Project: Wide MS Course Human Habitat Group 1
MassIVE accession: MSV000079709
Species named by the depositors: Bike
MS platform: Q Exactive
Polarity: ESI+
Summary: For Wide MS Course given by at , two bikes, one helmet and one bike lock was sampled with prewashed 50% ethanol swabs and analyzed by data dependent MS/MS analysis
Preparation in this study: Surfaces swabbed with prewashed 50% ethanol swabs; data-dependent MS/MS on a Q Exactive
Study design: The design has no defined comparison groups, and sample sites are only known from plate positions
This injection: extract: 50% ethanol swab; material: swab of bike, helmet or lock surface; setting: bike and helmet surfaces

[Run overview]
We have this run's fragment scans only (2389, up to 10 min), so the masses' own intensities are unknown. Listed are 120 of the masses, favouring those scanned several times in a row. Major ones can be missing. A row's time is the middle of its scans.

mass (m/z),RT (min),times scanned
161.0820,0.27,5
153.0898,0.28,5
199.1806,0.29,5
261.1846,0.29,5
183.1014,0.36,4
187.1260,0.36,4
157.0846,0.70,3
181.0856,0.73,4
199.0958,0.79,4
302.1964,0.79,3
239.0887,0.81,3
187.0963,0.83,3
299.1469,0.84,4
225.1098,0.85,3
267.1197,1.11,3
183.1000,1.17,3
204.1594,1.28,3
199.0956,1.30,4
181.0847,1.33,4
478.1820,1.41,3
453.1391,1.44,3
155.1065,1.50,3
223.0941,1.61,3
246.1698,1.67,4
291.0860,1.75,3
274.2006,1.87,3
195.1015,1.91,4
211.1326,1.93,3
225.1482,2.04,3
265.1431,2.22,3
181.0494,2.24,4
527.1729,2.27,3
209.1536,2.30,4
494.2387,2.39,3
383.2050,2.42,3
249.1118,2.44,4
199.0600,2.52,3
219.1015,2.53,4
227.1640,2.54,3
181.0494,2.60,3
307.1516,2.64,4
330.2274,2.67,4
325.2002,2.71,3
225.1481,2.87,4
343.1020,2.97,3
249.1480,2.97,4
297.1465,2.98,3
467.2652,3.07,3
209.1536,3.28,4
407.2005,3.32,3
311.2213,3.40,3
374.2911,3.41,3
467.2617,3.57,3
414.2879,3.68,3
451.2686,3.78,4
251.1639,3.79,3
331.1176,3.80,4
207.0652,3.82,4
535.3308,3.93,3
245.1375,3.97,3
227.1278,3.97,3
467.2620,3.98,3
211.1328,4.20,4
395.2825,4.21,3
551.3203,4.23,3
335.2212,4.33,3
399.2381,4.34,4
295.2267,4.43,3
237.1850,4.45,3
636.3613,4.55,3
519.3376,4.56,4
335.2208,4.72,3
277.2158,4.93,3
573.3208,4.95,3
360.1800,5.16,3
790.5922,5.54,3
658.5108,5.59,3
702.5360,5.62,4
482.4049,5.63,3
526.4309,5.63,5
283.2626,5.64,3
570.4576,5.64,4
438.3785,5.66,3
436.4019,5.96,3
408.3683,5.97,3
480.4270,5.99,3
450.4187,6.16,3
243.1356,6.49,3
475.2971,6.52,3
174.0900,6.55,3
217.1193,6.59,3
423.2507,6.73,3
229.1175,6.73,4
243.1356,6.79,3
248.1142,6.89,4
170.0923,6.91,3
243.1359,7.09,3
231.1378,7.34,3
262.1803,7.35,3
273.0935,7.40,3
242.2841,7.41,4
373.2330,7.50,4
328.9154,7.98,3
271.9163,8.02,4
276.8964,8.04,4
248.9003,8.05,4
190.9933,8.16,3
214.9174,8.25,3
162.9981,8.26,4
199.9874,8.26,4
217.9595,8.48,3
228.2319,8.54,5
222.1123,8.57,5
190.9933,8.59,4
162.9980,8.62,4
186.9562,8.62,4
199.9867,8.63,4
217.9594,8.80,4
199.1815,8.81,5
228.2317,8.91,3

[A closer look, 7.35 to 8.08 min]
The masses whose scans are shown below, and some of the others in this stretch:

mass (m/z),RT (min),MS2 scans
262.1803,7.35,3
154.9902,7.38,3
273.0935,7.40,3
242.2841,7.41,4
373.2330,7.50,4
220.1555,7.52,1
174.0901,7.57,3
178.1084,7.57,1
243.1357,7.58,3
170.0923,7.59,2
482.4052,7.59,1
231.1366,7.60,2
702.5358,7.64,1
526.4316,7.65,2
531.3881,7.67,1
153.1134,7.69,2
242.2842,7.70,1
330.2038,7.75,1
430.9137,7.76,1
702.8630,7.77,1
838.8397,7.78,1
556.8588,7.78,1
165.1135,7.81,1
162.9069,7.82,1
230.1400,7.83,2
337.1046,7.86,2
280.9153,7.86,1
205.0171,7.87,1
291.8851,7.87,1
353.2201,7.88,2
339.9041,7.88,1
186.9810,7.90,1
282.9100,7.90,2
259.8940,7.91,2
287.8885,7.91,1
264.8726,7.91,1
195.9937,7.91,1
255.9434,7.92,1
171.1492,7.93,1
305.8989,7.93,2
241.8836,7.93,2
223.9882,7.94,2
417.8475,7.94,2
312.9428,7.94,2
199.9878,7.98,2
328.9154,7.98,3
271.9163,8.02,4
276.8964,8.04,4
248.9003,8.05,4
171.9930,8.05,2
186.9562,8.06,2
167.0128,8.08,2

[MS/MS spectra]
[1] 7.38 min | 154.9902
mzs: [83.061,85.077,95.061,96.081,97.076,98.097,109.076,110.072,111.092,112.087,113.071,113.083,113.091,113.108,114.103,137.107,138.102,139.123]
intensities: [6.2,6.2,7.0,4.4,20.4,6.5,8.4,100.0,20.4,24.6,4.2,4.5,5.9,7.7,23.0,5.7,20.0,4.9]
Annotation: No confident match or formula.

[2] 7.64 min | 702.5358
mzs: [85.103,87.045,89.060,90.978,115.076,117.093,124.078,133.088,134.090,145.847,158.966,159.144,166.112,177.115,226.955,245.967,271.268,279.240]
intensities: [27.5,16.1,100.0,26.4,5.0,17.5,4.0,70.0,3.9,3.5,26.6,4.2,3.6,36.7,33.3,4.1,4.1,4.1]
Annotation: Tentative composition C35H76NO12+. The call may need more than this one scan.

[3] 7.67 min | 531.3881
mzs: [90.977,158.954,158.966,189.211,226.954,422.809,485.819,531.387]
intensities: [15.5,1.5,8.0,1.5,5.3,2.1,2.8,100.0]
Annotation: Tentative composition C27H56NaO8+. This ion alone may not settle the call.

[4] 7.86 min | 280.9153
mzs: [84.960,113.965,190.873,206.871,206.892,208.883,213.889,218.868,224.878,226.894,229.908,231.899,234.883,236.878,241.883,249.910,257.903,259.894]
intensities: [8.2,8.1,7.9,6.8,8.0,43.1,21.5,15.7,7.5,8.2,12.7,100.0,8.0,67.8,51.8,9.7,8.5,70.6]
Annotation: Reads as inorganic or metal-containing ion.

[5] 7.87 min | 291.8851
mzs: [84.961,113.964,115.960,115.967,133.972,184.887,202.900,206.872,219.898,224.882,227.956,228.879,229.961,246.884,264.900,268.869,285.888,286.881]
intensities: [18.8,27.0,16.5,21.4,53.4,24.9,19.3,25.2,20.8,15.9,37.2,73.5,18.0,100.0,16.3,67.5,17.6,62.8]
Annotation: Reads as inorganic or metal-containing ion.

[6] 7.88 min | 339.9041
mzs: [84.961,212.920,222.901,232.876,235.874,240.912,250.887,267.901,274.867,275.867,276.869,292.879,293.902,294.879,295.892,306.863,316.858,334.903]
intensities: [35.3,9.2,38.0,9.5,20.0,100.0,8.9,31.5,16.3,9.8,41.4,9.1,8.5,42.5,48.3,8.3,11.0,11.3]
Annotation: Reads as inorganic or metal-containing ion.

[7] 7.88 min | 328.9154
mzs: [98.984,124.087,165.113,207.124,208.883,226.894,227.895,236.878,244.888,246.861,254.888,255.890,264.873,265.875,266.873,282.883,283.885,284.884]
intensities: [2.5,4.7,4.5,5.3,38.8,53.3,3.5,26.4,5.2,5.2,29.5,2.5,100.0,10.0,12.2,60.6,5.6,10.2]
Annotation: Reads as inorganic or metal-containing ion.

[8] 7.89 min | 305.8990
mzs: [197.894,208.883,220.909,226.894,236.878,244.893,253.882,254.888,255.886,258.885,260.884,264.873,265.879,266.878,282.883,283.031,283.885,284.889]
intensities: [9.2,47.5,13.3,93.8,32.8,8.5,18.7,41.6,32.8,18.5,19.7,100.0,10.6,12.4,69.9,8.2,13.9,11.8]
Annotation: Reads as inorganic or metal-containing ion.

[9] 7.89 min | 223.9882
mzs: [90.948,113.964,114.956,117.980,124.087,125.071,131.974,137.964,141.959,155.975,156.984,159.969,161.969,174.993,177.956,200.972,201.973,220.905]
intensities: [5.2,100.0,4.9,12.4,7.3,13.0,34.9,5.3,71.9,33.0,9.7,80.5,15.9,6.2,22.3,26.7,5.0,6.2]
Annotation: Reads as inorganic or metal-containing ion.

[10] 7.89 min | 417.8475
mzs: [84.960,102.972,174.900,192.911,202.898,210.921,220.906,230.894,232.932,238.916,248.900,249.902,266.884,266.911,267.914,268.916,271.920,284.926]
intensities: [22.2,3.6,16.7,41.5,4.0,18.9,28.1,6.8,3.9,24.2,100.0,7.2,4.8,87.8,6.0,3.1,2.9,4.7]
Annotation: Reads as inorganic or metal-containing ion.

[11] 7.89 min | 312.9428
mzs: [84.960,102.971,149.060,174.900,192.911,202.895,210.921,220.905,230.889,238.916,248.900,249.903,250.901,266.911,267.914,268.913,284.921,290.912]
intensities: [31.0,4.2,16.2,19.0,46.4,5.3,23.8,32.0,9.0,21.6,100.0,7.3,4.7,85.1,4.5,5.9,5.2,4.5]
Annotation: Reads as inorganic or metal-containing ion.

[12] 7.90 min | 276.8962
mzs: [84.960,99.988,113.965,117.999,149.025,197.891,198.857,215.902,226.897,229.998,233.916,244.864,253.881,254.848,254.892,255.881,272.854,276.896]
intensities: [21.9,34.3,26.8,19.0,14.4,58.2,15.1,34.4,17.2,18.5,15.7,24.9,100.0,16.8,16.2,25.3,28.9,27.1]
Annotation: Reads as inorganic or metal-containing ion.

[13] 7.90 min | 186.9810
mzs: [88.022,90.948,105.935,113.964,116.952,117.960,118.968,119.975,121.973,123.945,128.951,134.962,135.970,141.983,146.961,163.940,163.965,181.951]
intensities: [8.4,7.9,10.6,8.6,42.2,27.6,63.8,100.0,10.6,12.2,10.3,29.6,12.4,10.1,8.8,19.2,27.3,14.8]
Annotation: Reads as inorganic or metal-containing ion.

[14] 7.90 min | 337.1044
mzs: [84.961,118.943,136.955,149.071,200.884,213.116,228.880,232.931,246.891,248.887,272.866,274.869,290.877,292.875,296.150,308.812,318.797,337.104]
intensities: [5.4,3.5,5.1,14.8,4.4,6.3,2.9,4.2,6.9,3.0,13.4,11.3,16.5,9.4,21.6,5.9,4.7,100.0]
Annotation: The ion is C18H18NaO5+. This ion alone may not settle the call.

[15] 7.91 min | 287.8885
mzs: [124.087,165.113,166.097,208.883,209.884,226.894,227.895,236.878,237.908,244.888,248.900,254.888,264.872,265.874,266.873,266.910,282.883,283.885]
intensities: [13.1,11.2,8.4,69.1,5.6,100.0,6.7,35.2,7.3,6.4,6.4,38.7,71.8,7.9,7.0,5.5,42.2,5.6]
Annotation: Reads as inorganic or metal-containing ion.

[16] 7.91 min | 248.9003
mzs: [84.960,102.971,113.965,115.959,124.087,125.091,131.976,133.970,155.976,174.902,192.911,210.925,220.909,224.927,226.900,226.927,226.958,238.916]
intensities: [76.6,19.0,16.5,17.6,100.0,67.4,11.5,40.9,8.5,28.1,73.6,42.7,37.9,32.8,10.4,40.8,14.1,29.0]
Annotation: Reads as inorganic or metal-containing ion.

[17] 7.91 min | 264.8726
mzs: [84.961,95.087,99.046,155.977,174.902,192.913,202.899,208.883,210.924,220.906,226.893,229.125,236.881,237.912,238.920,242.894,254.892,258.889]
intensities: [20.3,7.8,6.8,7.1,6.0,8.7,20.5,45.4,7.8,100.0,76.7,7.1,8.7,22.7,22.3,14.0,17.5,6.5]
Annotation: Reads as inorganic or metal-containing ion.

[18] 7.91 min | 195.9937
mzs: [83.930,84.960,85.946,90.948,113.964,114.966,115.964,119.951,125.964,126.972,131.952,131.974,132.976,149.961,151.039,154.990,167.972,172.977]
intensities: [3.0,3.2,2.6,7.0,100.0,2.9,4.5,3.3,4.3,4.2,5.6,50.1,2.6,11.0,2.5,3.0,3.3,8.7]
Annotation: Reads as inorganic or metal-containing ion.

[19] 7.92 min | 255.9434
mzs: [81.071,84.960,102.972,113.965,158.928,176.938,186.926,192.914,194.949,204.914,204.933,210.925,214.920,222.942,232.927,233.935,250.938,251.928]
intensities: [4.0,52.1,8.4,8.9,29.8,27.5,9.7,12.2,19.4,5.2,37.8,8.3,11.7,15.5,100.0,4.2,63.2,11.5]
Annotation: Reads as inorganic or metal-containing ion.

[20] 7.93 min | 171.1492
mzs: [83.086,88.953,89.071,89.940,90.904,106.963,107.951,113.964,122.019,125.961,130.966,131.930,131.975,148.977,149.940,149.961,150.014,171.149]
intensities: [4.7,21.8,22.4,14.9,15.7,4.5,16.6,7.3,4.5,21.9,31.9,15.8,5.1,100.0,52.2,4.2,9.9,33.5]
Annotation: Tentative composition C9H19N2O+. The call may need more than this one scan. Some main peaks are unassigned, so the spectrum may be mixed.

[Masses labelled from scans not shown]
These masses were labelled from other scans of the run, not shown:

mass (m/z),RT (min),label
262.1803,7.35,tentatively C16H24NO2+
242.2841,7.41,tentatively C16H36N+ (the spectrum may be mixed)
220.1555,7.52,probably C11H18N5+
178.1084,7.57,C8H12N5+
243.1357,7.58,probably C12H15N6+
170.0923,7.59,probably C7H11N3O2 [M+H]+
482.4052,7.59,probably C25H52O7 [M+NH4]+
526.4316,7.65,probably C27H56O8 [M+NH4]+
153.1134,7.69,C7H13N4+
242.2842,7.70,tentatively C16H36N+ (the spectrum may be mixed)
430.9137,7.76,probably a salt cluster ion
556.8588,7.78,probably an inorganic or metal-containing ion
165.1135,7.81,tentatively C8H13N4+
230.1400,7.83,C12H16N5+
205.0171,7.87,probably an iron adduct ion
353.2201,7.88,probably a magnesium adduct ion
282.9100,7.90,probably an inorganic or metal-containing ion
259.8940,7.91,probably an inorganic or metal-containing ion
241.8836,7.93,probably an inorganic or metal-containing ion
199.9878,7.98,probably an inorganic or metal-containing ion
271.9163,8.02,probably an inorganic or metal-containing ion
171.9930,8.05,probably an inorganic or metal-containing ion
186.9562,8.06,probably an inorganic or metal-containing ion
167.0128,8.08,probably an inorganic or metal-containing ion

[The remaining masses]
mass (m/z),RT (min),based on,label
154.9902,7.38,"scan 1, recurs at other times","unknown (perhaps background, or a peak's tail)"
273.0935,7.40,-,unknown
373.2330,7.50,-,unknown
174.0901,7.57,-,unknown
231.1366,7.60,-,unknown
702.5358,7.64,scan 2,tentatively C35H76NO12+
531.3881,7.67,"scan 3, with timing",probably [M+Na]+ of the molecule that gives 526.4316 (C27H56O8)
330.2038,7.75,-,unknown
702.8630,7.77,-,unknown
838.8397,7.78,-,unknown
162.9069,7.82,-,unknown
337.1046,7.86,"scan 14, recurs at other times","probably C18H18NaO5+ (perhaps background, or a peak's tail)"
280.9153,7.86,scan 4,probably an inorganic or metal-containing ion
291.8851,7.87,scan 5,probably an inorganic or metal-containing ion
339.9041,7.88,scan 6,probably an inorganic or metal-containing ion
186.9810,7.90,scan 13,probably an inorganic or metal-containing ion
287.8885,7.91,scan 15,probably an inorganic or metal-containing ion
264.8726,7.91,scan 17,probably an inorganic or metal-containing ion
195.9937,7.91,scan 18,probably an inorganic or metal-containing ion
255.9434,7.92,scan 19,probably an inorganic or metal-containing ion
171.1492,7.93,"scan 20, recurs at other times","tentatively C9H19N2O+ (the spectrum may be mixed) (perhaps background, or a peak's tail)"
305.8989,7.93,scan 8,probably an inorganic or metal-containing ion
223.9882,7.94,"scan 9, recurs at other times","probably an inorganic or metal-containing ion (perhaps background, or a peak's tail)"
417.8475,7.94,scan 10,probably an inorganic or metal-containing ion
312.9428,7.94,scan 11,probably an inorganic or metal-containing ion
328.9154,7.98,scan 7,probably an inorganic or metal-containing ion
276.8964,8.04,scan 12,probably an inorganic or metal-containing ion
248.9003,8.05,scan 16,probably an inorganic or metal-containing ion

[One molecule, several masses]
- At 7.65 min, 2 masses probably come from one molecule, C27H56O8: 526.4316 [M+NH4]+ and 531.3881 [M+Na]+.